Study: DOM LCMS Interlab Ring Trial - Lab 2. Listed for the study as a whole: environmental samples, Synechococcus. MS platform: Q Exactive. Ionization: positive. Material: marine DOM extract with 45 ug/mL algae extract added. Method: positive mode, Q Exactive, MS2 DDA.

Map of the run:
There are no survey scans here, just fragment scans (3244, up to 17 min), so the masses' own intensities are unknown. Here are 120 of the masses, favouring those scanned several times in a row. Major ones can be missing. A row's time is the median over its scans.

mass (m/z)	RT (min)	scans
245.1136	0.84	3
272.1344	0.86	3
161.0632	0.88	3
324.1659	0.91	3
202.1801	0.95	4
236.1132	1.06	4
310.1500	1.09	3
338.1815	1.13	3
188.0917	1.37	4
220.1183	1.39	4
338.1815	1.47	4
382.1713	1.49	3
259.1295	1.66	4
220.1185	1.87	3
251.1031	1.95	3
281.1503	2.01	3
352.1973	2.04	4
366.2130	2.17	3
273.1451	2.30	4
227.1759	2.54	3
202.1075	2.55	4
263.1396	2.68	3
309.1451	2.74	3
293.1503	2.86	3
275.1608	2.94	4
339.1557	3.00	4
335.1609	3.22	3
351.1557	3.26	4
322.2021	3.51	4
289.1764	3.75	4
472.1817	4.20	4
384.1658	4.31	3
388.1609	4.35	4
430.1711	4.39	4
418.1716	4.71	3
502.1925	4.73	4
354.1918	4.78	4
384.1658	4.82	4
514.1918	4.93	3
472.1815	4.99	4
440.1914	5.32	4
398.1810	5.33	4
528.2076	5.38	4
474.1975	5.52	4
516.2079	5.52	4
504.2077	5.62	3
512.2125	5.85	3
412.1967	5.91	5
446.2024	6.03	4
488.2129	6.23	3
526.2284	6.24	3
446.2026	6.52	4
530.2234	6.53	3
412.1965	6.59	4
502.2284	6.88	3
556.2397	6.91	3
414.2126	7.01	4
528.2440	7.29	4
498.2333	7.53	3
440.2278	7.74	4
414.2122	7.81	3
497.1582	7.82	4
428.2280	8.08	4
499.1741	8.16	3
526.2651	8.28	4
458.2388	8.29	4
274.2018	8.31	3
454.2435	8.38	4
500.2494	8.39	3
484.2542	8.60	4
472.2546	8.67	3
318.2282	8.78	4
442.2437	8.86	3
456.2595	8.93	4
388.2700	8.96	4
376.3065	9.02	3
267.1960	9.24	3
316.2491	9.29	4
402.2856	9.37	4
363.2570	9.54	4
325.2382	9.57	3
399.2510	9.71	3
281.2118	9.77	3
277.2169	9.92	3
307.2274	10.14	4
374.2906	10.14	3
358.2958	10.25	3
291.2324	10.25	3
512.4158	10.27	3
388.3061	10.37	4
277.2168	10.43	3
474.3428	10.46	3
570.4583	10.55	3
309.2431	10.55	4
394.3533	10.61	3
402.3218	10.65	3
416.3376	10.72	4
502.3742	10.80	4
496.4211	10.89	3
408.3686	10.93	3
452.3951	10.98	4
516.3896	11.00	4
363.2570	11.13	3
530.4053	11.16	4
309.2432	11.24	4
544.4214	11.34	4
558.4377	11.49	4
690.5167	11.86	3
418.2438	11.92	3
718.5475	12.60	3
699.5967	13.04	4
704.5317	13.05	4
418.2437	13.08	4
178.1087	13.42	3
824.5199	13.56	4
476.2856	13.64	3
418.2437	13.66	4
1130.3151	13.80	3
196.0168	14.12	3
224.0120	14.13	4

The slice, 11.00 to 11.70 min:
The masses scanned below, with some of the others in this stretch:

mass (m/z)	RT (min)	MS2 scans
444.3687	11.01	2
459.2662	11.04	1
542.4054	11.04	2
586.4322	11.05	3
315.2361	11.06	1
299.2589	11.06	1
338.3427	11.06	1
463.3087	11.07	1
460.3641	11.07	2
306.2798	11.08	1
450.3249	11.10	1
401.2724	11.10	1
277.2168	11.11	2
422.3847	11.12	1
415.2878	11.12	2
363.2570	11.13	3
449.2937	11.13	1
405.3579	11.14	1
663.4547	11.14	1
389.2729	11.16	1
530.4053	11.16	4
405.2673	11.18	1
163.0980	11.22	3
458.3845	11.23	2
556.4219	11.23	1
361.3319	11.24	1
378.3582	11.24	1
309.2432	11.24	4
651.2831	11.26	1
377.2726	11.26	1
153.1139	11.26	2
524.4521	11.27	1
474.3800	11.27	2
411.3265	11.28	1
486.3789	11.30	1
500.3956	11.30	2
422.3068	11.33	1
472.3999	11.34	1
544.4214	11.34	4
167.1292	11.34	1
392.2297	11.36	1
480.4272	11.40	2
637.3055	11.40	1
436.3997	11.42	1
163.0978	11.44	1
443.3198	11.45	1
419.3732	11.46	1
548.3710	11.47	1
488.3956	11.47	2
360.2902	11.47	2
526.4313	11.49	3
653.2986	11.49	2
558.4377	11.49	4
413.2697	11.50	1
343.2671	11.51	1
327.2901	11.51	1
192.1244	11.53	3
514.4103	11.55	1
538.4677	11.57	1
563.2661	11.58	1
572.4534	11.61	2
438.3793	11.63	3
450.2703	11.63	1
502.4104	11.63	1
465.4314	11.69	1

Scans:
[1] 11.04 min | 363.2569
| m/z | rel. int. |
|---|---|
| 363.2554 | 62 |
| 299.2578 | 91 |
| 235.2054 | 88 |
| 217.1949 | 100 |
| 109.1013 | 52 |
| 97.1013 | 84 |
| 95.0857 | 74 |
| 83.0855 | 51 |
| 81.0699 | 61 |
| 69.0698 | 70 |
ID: Small ions: 109.1013 C8H13+, 97.1013 C7H13+, 95.0857 C7H11+, 83.0855 C6H11+, 81.0699 C6H9+, 69.0698 C5H9+. Ranked ion formulas (unconfirmed): C19H39O4S+, score 0.48.

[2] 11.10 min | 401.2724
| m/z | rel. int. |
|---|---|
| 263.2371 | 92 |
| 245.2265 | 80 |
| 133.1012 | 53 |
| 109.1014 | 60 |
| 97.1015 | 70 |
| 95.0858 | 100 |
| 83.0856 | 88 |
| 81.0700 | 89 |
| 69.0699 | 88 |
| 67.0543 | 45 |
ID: Ranked ion formulas (unconfirmed): C22H41O4S+, score 0.51. If right, neutral C22H40O4S, [M+H]+. Assuming C22H41O4S+: fragment formulas: 263.2371 C18H31O+, 245.2265 C18H29+, 133.1012 C10H13+, 109.1014 C8H13+, 97.1015 C7H13+, 95.0858 C7H11+, 83.0856 C6H11+, 81.0700 C6H9+, 69.0699 C5H9+, 67.0543 C5H7+.

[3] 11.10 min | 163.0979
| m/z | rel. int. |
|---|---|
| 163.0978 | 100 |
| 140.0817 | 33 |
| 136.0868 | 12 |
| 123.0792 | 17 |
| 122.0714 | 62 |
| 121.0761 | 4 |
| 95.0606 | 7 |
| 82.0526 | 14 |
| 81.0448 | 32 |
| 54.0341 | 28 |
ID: Composition C8H11N4+; not identified further.
Peak formulas, by exact mass:
- 163.0978 = precursor
- 136.0868 = C7H10N3+ (loss of HCN)
- 122.0714 = C6H8N3+ (loss of C2H3N)
- 121.0761 = C7H9N2+ (loss of CH2N2)
- 95.0606 = C5H7N2+ (loss of C3H4N2)
- 81.0448 = C4H5N2+ (loss of C4H6N2)
- 54.0341 = C3H4N+ (loss of C5H7N3)

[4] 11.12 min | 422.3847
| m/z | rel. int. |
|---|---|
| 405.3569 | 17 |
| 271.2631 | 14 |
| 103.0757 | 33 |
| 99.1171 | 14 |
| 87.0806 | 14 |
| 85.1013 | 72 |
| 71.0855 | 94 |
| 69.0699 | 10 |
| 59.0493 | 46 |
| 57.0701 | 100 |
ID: Likely formula C23H48O5 ([M+NH4]+, ion C23H52NO5+). Class: Organooxygen compounds.
Peak formulas, by exact mass:
- 405.3569 = C23H49O5+ (loss of NH3)
- 103.0757 = C5H11O2+
- 99.1171 = C7H15+
- 87.0806 = C5H11O+
- 85.1013 = C6H13+
- 71.0855 = C5H11+
- 69.0699 = C5H9+
- 59.0493 = C3H7O+
- 57.0701 = C4H9+

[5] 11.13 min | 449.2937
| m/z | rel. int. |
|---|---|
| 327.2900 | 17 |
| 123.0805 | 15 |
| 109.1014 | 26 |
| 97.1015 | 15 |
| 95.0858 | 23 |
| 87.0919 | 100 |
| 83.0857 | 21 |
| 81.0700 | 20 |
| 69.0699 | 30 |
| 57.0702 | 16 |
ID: Small ions: 109.1014 C8H13+, 97.1015 C7H13+, 95.0858 C7H11+, 87.0919 C4H11N2+, 83.0857 C6H11+, 81.0700 C6H9+, 69.0699 C5H9+, 57.0702 C4H9+.

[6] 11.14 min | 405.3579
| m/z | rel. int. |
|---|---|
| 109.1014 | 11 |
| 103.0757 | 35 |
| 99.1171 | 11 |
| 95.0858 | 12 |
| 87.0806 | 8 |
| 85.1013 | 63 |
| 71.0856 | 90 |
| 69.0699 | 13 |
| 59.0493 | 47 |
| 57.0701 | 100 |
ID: Elutes with scan 4, and the two masses fit one molecule, C23H48O5, as [M+NH4]+ there and [M+H]+ here. That would make the ion C23H49O5+.
Peak formulas, by exact mass:
- 109.1014 = C8H13+
- 103.0757 = C5H11O2+
- 99.1171 = C7H15+
- 95.0858 = C7H11+
- 87.0806 = C5H11O+
- 85.1013 = C6H13+
- 71.0856 = C5H11+
- 69.0699 = C5H9+
- 59.0493 = C3H7O+
- 57.0701 = C4H9+

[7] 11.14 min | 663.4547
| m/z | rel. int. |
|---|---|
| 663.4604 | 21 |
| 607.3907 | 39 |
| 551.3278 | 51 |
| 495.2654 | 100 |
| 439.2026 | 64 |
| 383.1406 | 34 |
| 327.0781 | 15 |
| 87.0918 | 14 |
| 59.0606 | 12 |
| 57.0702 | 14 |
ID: Composition C42H64O4P+; not identified further. Class: Organic phosphoric acids and derivatives.
Peak formulas, by exact mass:
- 663.4604 = precursor
- 607.3907 = C38H56O4P+ (loss of C4H8)
- 551.3278 = C34H48O4P+ (loss of C8H16)
- 495.2654 = C30H40O4P+ (loss of C12H24)
- 439.2026 = C26H32O4P+
- 383.1406 = C22H24O4P+
- 327.0781 = C18H16O4P+
- 57.0702 = C4H9+

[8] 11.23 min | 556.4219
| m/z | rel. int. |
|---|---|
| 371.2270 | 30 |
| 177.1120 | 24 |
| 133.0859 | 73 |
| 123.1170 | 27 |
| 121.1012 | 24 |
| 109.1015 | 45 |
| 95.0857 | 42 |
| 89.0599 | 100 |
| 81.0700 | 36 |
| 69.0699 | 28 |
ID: Likely formula C31H54O7 ([M+NH4]+, ion C31H58NO7+). This scan alone may not settle the call.
Peak formulas, by exact mass:
- 123.1170 = C9H15+
- 121.1012 = C9H13+
- 109.1015 = C8H13+
- 95.0857 = C7H11+
- 81.0700 = C6H9+
- 69.0699 = C5H9+

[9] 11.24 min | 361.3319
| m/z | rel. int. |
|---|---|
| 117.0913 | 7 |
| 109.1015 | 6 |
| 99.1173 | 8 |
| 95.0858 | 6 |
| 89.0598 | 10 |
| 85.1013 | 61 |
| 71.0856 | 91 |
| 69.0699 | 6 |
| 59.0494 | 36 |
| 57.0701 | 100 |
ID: Tentatively 1-[1-(1-dodecoxypropan-2-yloxy)propan-2-yloxy]propan-2-ol, CCCCCCCCCCCCOCC(C)OCC(C)OCC(C)O or a related isomer (C21H44O4, [M+H]+).
Peak formulas, by exact mass:
- 117.0913 = C6H13O2+
- 109.1015 = C8H13+
- 99.1173 = C7H15+
- 95.0858 = C7H11+
- 85.1013 = C6H13+
- 71.0856 = C5H11+
- 69.0699 = C5H9+
- 59.0494 = C3H7O+
- 57.0701 = C4H9+

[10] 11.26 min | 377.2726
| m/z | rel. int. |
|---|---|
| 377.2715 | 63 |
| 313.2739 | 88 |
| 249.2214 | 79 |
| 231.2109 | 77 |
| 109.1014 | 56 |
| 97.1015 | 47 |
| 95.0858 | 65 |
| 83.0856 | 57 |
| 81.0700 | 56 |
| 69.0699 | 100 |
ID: Ranked ion formulas (unconfirmed): C20H41O4S+, score 0.89. If right, neutral C20H40O4S, [M+H]+. Assuming C20H41O4S+: peaks explained: 313.2739 C19H37O3+, 249.2214 C17H29O+, 231.2109 C17H27+, 109.1014 C8H13+, 97.1015 C7H13+, 95.0858 C7H11+, 83.0856 C6H11+, 81.0700 C6H9+, 69.0699 C5H9+.

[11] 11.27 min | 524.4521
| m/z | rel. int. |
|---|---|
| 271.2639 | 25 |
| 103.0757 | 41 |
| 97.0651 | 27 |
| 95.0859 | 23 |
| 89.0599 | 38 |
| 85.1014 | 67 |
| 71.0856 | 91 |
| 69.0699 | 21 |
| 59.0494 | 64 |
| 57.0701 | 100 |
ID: Small ions: 103.0757 C5H11O2+, 97.0651 C6H9O+, 95.0859 C7H11+, 89.0599 C4H9O2+, 85.1014 C6H13+, 71.0856 C5H11+, 69.0699 C5H9+, 59.0494 C3H7O+, 57.0701 C4H9+. Often a marker: 89.0599 (polyethylene glycol unit); isomers are possible.

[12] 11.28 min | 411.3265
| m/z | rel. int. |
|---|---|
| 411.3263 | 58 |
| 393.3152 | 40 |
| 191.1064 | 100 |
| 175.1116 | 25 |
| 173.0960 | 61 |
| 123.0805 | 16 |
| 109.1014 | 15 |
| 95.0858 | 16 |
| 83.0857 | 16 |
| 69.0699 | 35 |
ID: Likely formula C28H42O2 ([M+H]+, ion C28H43O2+).
Peak formulas, by exact mass:
- 411.3263 = precursor
- 393.3152 = C28H41O+ (loss of H2O)
- 191.1064 = C12H15O2+
- 175.1116 = C12H15O+
- 173.0960 = C12H13O+
- 109.1014 = C8H13+
- 95.0858 = C7H11+
- 83.0857 = C6H11+
- 69.0699 = C5H9+
Candidates, with the chance of each:
- 44% CC(C)C(C)C=CC(C)C1CCC2C3=C(CCC21C)C1(C)CCC(O)CC1=CC3=O as [M+H]+
- 4% Ergosterol peroxide, CC(C)C(C)C=CC(C)C1CCC2C1(C)CCC1C23C=CC2(CC(O)CCC12C)OO3 as [M+H-H2O]+
- 52% something else

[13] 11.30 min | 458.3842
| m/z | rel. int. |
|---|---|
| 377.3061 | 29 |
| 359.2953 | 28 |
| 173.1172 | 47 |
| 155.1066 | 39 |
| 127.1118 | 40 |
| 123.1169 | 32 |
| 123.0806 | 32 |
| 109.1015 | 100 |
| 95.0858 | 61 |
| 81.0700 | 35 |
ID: Composition C26H52NO5+; not identified further.
Peak formulas, by exact mass:
- 377.3061 = C24H41O3+
- 359.2953 = C24H39O2+
- 173.1172 = C9H17O3+
- 155.1066 = C9H15O2+
- 127.1118 = C8H15O+
- 123.1169 = C9H15+
- 109.1015 = C8H13+
- 95.0858 = C7H11+
- 81.0700 = C6H9+

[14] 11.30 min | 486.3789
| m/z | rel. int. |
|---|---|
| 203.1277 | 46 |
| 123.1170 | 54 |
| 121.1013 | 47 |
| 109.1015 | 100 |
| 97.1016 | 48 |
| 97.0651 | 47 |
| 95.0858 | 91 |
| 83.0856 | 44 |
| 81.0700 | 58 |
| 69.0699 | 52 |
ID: Likely formula C27H48O6 ([M+NH4]+, ion C27H52NO6+).
Peak formulas, by exact mass:
- 203.1277 = C10H19O4+
- 123.1170 = C9H15+
- 121.1013 = C9H13+
- 109.1015 = C8H13+
- 97.1016 = C7H13+
- 97.0651 = C6H9O+
- 95.0858 = C7H11+
- 83.0856 = C6H11+
- 81.0700 = C6H9+
- 69.0699 = C5H9+

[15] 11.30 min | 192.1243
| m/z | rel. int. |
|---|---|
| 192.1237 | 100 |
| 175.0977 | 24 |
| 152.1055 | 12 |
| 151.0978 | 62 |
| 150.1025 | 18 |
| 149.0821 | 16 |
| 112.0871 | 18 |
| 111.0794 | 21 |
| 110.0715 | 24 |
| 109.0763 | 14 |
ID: Composition C9H14N5+; not identified further.
Peak formulas, by exact mass:
- 192.1237 = precursor
- 175.0977 = C9H11N4+ (loss of NH3)
- 152.1055 = C7H12N4+•
- 151.0978 = C7H11N4+ (loss of C2H3N)
- 150.1025 = C8H12N3+ (loss of CH2N2)
- 149.0821 = C7H9N4+ (loss of C2H5N)
- 112.0871 = C5H10N3+ (loss of C4H4N2)
- 110.0715 = C5H8N3+ (loss of C4H6N2)
- 109.0763 = C6H9N2+ (loss of C3H5N3)

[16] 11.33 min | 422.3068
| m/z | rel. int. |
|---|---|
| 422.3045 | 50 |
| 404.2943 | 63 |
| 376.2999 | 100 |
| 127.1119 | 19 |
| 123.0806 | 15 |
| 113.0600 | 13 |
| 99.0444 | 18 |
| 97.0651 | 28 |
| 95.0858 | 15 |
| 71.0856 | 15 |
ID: Tentative composition C28H40NO2+.
Peak formulas, by exact mass:
- 422.3045 = precursor
- 404.2943 = C28H38NO+ (loss of H2O)
- 376.2999 = C27H38N+ (loss of CH2O2)
- 127.1119 = C8H15O+
- 113.0600 = C6H9O2+
- 99.0444 = C5H7O2+
- 97.0651 = C6H9O+
- 95.0858 = C7H11+
- 71.0856 = C5H11+

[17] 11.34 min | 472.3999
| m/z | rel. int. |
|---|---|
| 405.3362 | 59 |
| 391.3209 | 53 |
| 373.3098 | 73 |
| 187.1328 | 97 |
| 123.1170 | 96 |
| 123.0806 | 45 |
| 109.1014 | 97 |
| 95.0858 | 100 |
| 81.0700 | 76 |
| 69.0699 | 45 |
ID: Composition C27H54NO5+; not identified further.
Peak formulas, by exact mass:
- 405.3362 = C26H45O3+
- 391.3209 = C25H43O3+
- 373.3098 = C25H41O2+
- 187.1328 = C10H19O3+
- 123.1170 = C9H15+
- 109.1014 = C8H13+
- 95.0858 = C7H11+
- 81.0700 = C6H9+
- 69.0699 = C5H9+

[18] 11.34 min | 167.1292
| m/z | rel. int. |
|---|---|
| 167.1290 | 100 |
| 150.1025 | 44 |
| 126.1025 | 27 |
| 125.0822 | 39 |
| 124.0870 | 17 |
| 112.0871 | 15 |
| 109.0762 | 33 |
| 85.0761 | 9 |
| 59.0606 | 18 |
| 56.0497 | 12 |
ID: Composition C8H15N4+; not identified further.
Peak formulas, by exact mass:
- 167.1290 = precursor
- 150.1025 = C8H12N3+ (loss of NH3)
- 126.1025 = C6H12N3+ (loss of C2H3N)
- 125.0822 = C5H9N4+ (loss of C3H6)
- 124.0870 = C6H10N3+ (loss of C2H5N)
- 112.0871 = C5H10N3+ (loss of C3H5N)
- 109.0762 = C6H9N2+ (loss of C2H6N2)
- 85.0761 = C4H9N2+ (loss of C4H6N2)
- 59.0606 = C2H7N2+ (loss of C6H8N2)
- 56.0497 = C3H6N+ (loss of C5H9N3)

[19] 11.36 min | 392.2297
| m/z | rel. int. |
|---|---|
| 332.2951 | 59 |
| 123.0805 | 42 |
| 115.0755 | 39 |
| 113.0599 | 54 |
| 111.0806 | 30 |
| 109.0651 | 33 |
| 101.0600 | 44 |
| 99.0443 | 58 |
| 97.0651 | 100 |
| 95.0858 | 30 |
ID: Likely formula C18H30O8 ([M+NH4]+, ion C18H34NO8+). This scan alone may not settle the call.
Peak formulas, by exact mass:
- 115.0755 = C6H11O2+
- 113.0599 = C6H9O2+
- 111.0806 = C7H11O+
- 109.0651 = C7H9O+
- 101.0600 = C5H9O2+
- 99.0443 = C5H7O2+
- 97.0651 = C6H9O+
- 95.0858 = C7H11+
Candidates for C18H30O8 [M+NH4]+, with the chance of each:
- 6% CC(OCC1CO1)C(OCC1CO1)C(OCC1CO1)C(C)OCC1CO1
- 4% C(OCC(COCC1CO1)C(COCC1CO1)COCC1CO1)C1CO1
- 90% something else

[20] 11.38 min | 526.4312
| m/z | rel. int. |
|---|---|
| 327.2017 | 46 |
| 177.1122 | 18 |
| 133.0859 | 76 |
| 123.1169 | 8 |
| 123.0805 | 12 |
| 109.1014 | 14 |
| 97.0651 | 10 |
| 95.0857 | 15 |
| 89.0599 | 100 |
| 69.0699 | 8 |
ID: Likely formula C27H56O8 ([M+NH4]+, ion C27H60NO8+). Class: Organooxygen compounds.
Peak formulas, by exact mass:
- 327.2017 = C14H31O8+ (loss of C13H29N)
- 123.1169 = C9H15+
- 109.1014 = C8H13+
- 97.0651 = C6H9O+
- 95.0857 = C7H11+
- 69.0699 = C5H9+
Candidates for C27H56O8 [M+NH4]+, with the chance of each:
- 19% CCCCCCCCCCCCCOCCOCCOCCOCCOCCOCCOCCO
- 10% CCCCCCCCCCCC(C)OCCOCCOCCOCCOCCOCCOCCO (in silico)
- 71% something else

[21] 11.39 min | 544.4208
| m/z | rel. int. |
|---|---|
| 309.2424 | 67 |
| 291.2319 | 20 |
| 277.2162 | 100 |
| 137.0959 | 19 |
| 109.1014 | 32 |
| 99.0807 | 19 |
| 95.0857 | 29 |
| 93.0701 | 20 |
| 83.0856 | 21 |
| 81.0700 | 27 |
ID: Tentative composition C30H58NO7+.
Peak formulas, by exact mass:
- 309.2424 = C19H33O3+
- 291.2319 = C19H31O2+
- 277.2162 = C18H29O2+
- 137.0959 = C9H13O+
- 109.1014 = C8H13+
- 99.0807 = C6H11O+
- 95.0857 = C7H11+
- 93.0701 = C7H9+
- 83.0856 = C6H11+
- 81.0700 = C6H9+

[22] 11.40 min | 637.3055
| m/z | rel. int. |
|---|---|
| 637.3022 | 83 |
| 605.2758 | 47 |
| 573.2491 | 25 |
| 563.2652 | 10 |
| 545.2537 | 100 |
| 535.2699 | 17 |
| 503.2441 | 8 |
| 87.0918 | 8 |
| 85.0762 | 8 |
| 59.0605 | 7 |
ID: Likely formula C37H40N4O6 ([M+H]+, ion C37H41N4O6+).
Peak formulas, by exact mass:
- 637.3022 = precursor
- 605.2758 = C36H37N4O5+ (loss of CH4O)
- 573.2491 = C35H33N4O4+
- 563.2652 = C34H35N4O4+ (loss of C3H6O2)
- 545.2537 = C34H33N4O3+ (loss of C3H8O3)
- 535.2699 = C33H35N4O3+ (loss of C4H6O3)
- 87.0918 = C4H11N2+
- 85.0762 = C4H9N2+
- 59.0605 = C2H7N2+
Candidates for C37H40N4O6 [M+H]+, with the chance of each:
- 26% C=Cc1c(C)c2cc3nc(c(CC(=O)OC)c4nc(cc5[nH]c(cc1[nH]2)c(C)c5CC)C(C)=C4C(=O)OC)C(=CCC(=O)OC)C3C
- 3% C=Cc1c(C)c2cc3nc(c(CCC(=O)OC)c4nc(cc5[nH]c(cc1[nH]2)c(C)c5CC)C(C)=C4C(=O)OC)C(CCC(=O)O)=C3C
- 71% something else

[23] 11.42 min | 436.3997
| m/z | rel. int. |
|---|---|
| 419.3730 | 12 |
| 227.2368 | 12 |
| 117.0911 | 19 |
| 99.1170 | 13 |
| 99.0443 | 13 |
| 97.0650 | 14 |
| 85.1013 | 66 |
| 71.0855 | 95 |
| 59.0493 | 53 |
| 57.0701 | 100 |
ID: Tentatively CCCCCCCCCCCCOCC(C)OCC(C)OCC(C)OCC(C)O or a related isomer (C24H50O5, [M+NH4]+).
Peak formulas, by exact mass:
- 419.3730 = C24H51O5+ (loss of NH3)
- 227.2368 = C15H31O+
- 117.0911 = C6H13O2+
- 99.1170 = C7H15+
- 99.0443 = C5H7O2+
- 97.0650 = C6H9O+
- 85.1013 = C6H13+
- 71.0855 = C5H11+
- 59.0493 = C3H7O+
- 57.0701 = C4H9+

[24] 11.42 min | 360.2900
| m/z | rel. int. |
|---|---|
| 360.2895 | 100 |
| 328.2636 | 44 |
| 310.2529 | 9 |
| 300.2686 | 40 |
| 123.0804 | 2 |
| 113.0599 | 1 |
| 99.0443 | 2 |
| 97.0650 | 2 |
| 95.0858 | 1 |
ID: Composition C23H38NO2+; not identified further.
Peak formulas, by exact mass:
- 360.2895 = precursor
- 328.2636 = C22H34NO+ (loss of CH4O)
- 310.2529 = C22H32N+
- 300.2686 = C21H34N+ (loss of C2H4O2)

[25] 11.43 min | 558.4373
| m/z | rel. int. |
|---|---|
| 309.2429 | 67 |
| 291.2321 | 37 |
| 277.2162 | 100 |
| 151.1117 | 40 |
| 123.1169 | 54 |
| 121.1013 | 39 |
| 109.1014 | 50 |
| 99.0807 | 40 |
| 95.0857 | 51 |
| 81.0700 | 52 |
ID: Likely formula C31H56O7 ([M+NH4]+, ion C31H60NO7+).
Peak formulas, by exact mass:
- 309.2429 = C19H33O3+
- 291.2321 = C19H31O2+
- 277.2162 = C18H29O2+
- 151.1117 = C10H15O+
- 123.1169 = C9H15+
- 121.1013 = C9H13+
- 109.1014 = C8H13+
- 99.0807 = C6H11O+
- 95.0857 = C7H11+
- 81.0700 = C6H9+

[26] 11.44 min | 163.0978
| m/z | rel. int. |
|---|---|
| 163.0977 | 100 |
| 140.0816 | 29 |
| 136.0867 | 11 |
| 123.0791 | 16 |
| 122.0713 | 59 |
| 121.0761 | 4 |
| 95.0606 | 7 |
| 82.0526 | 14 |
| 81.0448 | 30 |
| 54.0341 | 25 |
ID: Composition C8H11N4+; not identified further.
Peak formulas, by exact mass:
- 163.0977 = precursor
- 136.0867 = C7H10N3+ (loss of HCN)
- 122.0713 = C6H8N3+ (loss of C2H3N)
- 121.0761 = C7H9N2+ (loss of CH2N2)
- 95.0606 = C5H7N2+ (loss of C3H4N2)
- 81.0448 = C4H5N2+ (loss of C4H6N2)
- 54.0341 = C3H4N+ (loss of C5H7N3)

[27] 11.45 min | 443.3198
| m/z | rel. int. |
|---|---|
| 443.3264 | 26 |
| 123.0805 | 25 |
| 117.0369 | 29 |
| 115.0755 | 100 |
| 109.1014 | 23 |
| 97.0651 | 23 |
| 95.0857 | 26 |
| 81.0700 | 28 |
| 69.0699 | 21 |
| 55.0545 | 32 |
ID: Tentative composition C25H47O4S+.
Peak formulas, by exact mass:
- 117.0369 = C5H9OS+
- 115.0755 = C6H11O2+
- 109.1014 = C8H13+
- 97.0651 = C6H9O+
- 95.0857 = C7H11+
- 81.0700 = C6H9+
- 69.0699 = C5H9+
- 55.0545 = C4H7+

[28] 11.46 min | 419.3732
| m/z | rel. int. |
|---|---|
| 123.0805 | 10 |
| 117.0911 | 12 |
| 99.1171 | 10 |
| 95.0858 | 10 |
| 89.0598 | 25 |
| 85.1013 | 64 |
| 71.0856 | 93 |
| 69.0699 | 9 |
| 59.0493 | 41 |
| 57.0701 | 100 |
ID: Appears at about the same time as scan 23, and the two masses fit one molecule, C24H50O5, as [M+NH4]+ there and [M+H]+ here. That would make the ion C24H51O5+.
Peak formulas, by exact mass:
- 117.0911 = C6H13O2+
- 99.1171 = C7H15+
- 95.0858 = C7H11+
- 85.1013 = C6H13+
- 71.0856 = C5H11+
- 69.0699 = C5H9+
- 59.0493 = C3H7O+
- 57.0701 = C4H9+
Candidates for C24H50O5 [M+H]+, with the chance of each:
- 37% CCCCCCCCCCCCOCC(C)OCC(C)OCC(C)OCC(C)O
- 5% 2-[2-[2-(2-dodecoxypropoxy)propoxy]propoxy]propan-1-ol, CCCCCCCCCCCCOC(C)COC(C)COC(C)COC(C)CO
- 58% something else

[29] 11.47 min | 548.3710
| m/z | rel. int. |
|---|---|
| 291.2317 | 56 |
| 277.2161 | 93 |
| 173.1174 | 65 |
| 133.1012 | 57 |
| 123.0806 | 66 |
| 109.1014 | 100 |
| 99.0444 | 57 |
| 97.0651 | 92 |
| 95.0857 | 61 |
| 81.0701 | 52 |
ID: Ranked ion formulas (unconfirmed): C28H55NO7P+, score 0.70; C30H50N3O6+, score 0.11. If right, neutral C28H54NO7P, [M+H]+. Assuming C28H55NO7P+: assigned ions: 291.2317 C19H31O2+, 277.2161 C18H29O2+, 173.1174 C9H17O3+, 133.1012 C10H13+, 109.1014 C8H13+, 99.0444 C5H7O2+, 97.0651 C6H9O+, 95.0857 C7H11+, 81.0701 C6H9+.

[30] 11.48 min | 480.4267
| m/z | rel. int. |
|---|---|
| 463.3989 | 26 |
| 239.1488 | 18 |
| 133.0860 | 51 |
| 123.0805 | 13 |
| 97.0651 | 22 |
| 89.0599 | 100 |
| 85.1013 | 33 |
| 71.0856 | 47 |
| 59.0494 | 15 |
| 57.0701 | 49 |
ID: Likely formula C26H54O6 ([M+NH4]+, ion C26H58NO6+).
Peak formulas, by exact mass:
- 463.3989 = C26H55O6+ (loss of NH3)
- 239.1488 = C10H23O6+
- 97.0651 = C6H9O+
- 85.1013 = C6H13+
- 71.0856 = C5H11+
- 59.0494 = C3H7O+
- 57.0701 = C4H9+
Candidates for C26H54O6 [M+NH4]+, with the chance of each:
- 43% 2-[2-[2-[2-(2-hexadecoxyethoxy)ethoxy]ethoxy]ethoxy]ethanol, CCCCCCCCCCCCCCCCOCCOCCOCCOCCOCCO
- 57% something else

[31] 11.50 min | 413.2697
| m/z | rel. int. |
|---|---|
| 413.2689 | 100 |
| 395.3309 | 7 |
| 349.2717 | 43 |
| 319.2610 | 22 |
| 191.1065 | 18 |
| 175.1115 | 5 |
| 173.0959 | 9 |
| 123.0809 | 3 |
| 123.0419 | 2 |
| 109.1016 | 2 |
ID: Small ions: 109.1016 C8H13+.

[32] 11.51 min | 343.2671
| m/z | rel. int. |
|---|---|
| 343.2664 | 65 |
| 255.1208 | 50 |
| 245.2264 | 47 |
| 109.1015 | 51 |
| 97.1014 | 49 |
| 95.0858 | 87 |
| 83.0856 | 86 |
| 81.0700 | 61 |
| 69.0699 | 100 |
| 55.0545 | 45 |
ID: Tentative composition C20H39O2S+.
Peak formulas, by exact mass:
- 343.2664 = precursor
- 245.2264 = C18H29+
- 109.1015 = C8H13+
- 97.1014 = C7H13+
- 95.0858 = C7H11+
- 83.0856 = C6H11+
- 81.0700 = C6H9+
- 69.0699 = C5H9+
- 55.0545 = C4H7+

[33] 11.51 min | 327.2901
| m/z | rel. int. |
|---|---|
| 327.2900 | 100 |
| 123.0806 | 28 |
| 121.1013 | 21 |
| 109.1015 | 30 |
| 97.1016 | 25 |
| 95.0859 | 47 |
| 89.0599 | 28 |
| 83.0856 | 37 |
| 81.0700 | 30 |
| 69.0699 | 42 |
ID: Composition C20H39O3+; not identified further.
Peak formulas, by exact mass:
- 327.2900 = precursor
- 121.1013 = C9H13+
- 109.1015 = C8H13+
- 97.1016 = C7H13+
- 95.0859 = C7H11+
- 83.0856 = C6H11+
- 81.0700 = C6H9+
- 69.0699 = C5H9+

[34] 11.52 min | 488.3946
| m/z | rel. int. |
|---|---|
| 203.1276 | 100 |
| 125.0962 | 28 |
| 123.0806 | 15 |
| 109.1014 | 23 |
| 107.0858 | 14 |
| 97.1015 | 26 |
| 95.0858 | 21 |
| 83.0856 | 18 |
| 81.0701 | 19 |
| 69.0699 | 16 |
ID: Likely formula C27H50O6 ([M+NH4]+, ion C27H54NO6+).
Peak formulas, by exact mass:
- 203.1276 = C10H19O4+
- 125.0962 = C8H13O+
- 109.1014 = C8H13+
- 107.0858 = C8H11+
- 97.1015 = C7H13+
- 95.0858 = C7H11+
- 83.0856 = C6H11+
- 81.0701 = C6H9+
- 69.0699 = C5H9+

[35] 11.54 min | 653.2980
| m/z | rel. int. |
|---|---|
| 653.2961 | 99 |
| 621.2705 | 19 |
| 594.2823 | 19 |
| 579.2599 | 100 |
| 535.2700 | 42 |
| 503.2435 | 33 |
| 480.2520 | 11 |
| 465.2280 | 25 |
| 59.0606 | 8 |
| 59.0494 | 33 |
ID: Likely formula C37H40N4O7 ([M+H]+, ion C37H41N4O7+).
Peak formulas, by exact mass:
- 653.2961 = precursor
- 621.2705 = C36H37N4O6+ (loss of CH4O)
- 594.2823 = C35H38N4O5+•
- 579.2599 = C34H35N4O5+ (loss of C3H6O2)
- 59.0606 = C2H7N2+
- 59.0494 = C3H7O+
Candidates for C37H40N4O7 [M+H]+, with the chance of each:
- 30% C=Cc1c(C)c2cc3nc(c4c5nc(cc6[nH]c(cc1[nH]2)c(C)c6CC)C(C)=C5C(=O)OC4(OC)C(=O)OC)C(CCC(=O)OC)C3C
- 24% C=Cc1c2[nH]c(c1C)C=C1N=C(C(=C(O)C(=O)OC)C3=NC(=CC4=NC(=C2)C(C)=C4CC)C(C)=C3C(=O)OC)C(CCC(=O)OC)C1C
- 3% CCC1=C(C=O)c2cc3[nH]c(cc4nc(c5c6[nH]c(cc1n2)c(C)c6C(=O)C5(OC)C(=O)OC)C(CCC(=O)OC)C4C)c(C)c3CC (in silico)
- 43% something else

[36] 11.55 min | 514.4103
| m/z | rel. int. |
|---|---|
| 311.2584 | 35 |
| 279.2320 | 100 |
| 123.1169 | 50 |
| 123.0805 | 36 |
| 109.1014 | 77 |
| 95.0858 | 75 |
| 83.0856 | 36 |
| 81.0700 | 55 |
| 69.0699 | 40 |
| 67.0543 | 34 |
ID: Likely formula C29H52O6 ([M+NH4]+, ion C29H56NO6+).
Peak formulas, by exact mass:
- 311.2584 = C19H35O3+
- 279.2320 = C18H31O2+
- 123.1169 = C9H15+
- 109.1014 = C8H13+
- 95.0858 = C7H11+
- 83.0856 = C6H11+
- 81.0700 = C6H9+
- 69.0699 = C5H9+
- 67.0543 = C5H7+

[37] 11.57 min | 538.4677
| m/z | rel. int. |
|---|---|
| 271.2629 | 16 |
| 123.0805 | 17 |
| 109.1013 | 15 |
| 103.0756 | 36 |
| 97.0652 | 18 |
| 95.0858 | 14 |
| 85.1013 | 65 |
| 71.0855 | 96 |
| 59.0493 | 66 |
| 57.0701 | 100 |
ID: Likely formula C29H60O7 ([M+NH4]+, ion C29H64NO7+).
Peak formulas, by exact mass:
- 271.2629 = C17H35O2+
- 109.1013 = C8H13+
- 103.0756 = C5H11O2+
- 97.0652 = C6H9O+
- 95.0858 = C7H11+
- 85.1013 = C6H13+
- 71.0855 = C5H11+
- 59.0493 = C3H7O+
- 57.0701 = C4H9+

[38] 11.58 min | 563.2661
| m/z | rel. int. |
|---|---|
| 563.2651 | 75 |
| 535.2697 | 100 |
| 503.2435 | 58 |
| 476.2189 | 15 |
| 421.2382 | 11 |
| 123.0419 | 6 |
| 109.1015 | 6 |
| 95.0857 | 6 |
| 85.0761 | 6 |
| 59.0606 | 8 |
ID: Tentative composition C34H35N4O4+. Class: Tetrapyrroles and derivatives.
Peak formulas, by exact mass:
- 563.2651 = precursor
- 535.2697 = C33H35N4O3+ (loss of CO)
- 503.2435 = C32H31N4O2+ (loss of C2H4O2)
- 476.2189 = C30H28N4O2+•
- 109.1015 = C8H13+
- 95.0857 = C7H11+
- 85.0761 = C4H9N2+
- 59.0606 = C2H7N2+
Candidates for C34H34N4O4 [M+H]+, with the chance of each:
- 20% C=CC1=C(C)c2cc3[nH]c(cc4nc(cc5[nH]c(cc1n2)c(C)c5CCC(=O)O)C(CCOC=O)=C4C)c(C)c3C=C
- 80% something else

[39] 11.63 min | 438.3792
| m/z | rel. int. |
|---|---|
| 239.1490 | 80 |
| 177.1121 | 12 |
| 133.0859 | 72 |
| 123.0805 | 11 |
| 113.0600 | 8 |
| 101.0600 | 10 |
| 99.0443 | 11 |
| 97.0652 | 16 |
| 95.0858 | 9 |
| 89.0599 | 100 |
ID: Likely formula C23H48O6 ([M+NH4]+, ion C23H52NO6+).
Peak formulas, by exact mass:
- 239.1490 = C10H23O6+ (loss of C13H29N)
- 113.0600 = C6H9O2+
- 101.0600 = C5H9O2+
- 99.0443 = C5H7O2+
- 97.0652 = C6H9O+
- 95.0858 = C7H11+
Candidates for C23H48O6 [M+NH4]+, with the chance of each:
- 22% 2-[2-[2-[2-(2-tridecoxyethoxy)ethoxy]ethoxy]ethoxy]ethanol, CCCCCCCCCCCCCOCCOCCOCCOCCOCCO
- 5% CCCCCCCCCCCC(C)OCCOCCOCCOCCOCCO (in silico)
- 73% something else

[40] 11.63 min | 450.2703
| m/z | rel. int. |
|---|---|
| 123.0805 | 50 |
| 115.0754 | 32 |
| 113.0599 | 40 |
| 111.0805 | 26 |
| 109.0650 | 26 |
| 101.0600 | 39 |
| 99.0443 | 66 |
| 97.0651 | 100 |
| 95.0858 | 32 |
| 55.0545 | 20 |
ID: Likely formula C21H36O9 ([M+NH4]+, ion C21H40NO9+).
Peak formulas, by exact mass:
- 115.0754 = C6H11O2+
- 113.0599 = C6H9O2+
- 111.0805 = C7H11O+
- 109.0650 = C7H9O+
- 101.0600 = C5H9O2+
- 99.0443 = C5H7O2+
- 97.0651 = C6H9O+
- 95.0858 = C7H11+
- 55.0545 = C4H7+

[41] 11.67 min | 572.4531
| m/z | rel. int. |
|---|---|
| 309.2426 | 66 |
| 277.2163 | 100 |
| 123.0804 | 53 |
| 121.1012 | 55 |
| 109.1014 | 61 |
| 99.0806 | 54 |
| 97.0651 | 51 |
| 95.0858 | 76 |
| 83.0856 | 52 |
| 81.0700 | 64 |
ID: Likely formula C32H58O7 ([M+NH4]+, ion C32H62NO7+).
Peak formulas, by exact mass:
- 309.2426 = C19H33O3+
- 277.2163 = C18H29O2+
- 121.1012 = C9H13+
- 109.1014 = C8H13+
- 99.0806 = C6H11O+
- 97.0651 = C6H9O+
- 95.0858 = C7H11+
- 83.0856 = C6H11+
- 81.0700 = C6H9+

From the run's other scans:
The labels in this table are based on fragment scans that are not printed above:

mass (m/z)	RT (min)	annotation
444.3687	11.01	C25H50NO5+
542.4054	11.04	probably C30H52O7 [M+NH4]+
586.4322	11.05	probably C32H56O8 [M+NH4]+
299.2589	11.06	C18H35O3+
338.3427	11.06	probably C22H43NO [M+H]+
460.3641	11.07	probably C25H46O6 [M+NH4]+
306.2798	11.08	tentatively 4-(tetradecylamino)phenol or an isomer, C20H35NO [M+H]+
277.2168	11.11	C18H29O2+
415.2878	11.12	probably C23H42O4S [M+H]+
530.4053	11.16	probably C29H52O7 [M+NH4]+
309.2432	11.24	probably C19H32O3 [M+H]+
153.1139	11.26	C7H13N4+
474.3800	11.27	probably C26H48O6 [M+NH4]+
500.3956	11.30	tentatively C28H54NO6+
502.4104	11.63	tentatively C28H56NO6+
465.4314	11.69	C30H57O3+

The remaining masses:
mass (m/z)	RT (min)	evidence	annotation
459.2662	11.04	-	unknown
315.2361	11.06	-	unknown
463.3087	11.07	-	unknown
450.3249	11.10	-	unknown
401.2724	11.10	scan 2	unknown
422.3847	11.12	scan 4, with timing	probably [M+NH4]+ of the molecule that gives 405.3579 (C23H48O5)
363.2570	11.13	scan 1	unknown
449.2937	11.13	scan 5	unknown
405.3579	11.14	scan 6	probably C23H48O5 [M+H]+
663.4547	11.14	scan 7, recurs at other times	C42H64O4P+ (perhaps background, or a peak's tail)
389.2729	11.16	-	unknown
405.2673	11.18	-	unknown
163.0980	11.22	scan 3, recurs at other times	C8H11N4+ (perhaps background, or a peak's tail)
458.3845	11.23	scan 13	C26H52NO5+
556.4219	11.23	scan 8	probably C31H54O7 [M+NH4]+
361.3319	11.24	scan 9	tentatively 1-[1-(1-dodecoxypropan-2-yloxy)propan-2-yloxy]propan-2-ol or an isomer, C21H44O4 [M+H]+, usually a lab contaminant
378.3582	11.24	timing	probably [M+NH4]+ of the molecule that gives 361.3319 (C21H44O4), usually a lab contaminant
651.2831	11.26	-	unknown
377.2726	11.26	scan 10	unknown
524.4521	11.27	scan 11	unknown
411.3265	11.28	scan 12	probably C28H42O2 [M+H]+
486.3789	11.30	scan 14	probably C27H48O6 [M+NH4]+
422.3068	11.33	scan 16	tentatively C28H40NO2+
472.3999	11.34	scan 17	C27H54NO5+
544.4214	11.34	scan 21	tentatively C30H58NO7+
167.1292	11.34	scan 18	C8H15N4+
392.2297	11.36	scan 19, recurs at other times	probably C18H30O8 [M+NH4]+ (perhaps background, or a peak's tail)
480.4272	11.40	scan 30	probably C26H54O6 [M+NH4]+
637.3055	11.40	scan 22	probably C37H40N4O6 [M+H]+
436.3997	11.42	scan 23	tentatively CCCCCCCCCCCCOCC(C)OCC(C)OCC(C)OCC(C)O or an isomer, C24H50O5 [M+NH4]+, usually a lab contaminant
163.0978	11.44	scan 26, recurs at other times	C8H11N4+ (perhaps background, or a peak's tail)
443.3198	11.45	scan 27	tentatively C25H47O4S+
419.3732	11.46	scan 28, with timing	probably [M+H]+ of the molecule that gives 436.3997 (tentatively CCCCCCCCCCCCOCC(C)OCC(C)OCC(C)OCC(C)O or an isomer), usually a lab contaminant
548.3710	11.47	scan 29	unknown
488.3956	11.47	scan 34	probably C27H50O6 [M+NH4]+
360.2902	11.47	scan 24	C23H38NO2+
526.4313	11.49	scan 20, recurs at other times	probably C27H56O8 [M+NH4]+ (perhaps background, or a peak's tail)
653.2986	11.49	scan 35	probably C37H40N4O7 [M+H]+
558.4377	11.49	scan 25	probably C31H56O7 [M+NH4]+
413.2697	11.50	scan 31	unknown
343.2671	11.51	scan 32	tentatively C20H39O2S+
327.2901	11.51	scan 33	C20H39O3+
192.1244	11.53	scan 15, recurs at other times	C9H14N5+ (perhaps background, or a peak's tail)
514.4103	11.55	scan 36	probably C29H52O6 [M+NH4]+
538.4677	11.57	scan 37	probably C29H60O7 [M+NH4]+
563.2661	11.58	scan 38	tentatively C34H35N4O4+
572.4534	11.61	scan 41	probably C32H58O7 [M+NH4]+
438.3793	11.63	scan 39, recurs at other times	probably C23H48O6 [M+NH4]+ (perhaps background, or a peak's tail)
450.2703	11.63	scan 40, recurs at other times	probably C21H36O9 [M+NH4]+ (perhaps background, or a peak's tail)

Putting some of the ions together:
- At 11.14 min, 2 masses probably come from one molecule, C23H48O5: 405.3579 [M+H]+ and 422.3847 [M+NH4]+.
- At 11.24 min, 2 masses probably come from one molecule, tentatively 1-[1-(1-dodecoxypropan-2-yloxy)propan-2-yloxy]propan-2-ol or an isomer (C21H44O4), usually a lab contaminant: 361.3319 [M+H]+ and 378.3582 [M+NH4]+.
- At 11.42 min, 2 masses probably come from one molecule, tentatively CCCCCCCCCCCCOCC(C)OCC(C)OCC(C)OCC(C)O or an isomer (C24H50O5), usually a lab contaminant: 436.3997 [M+NH4]+ and 419.3732 [M+H]+.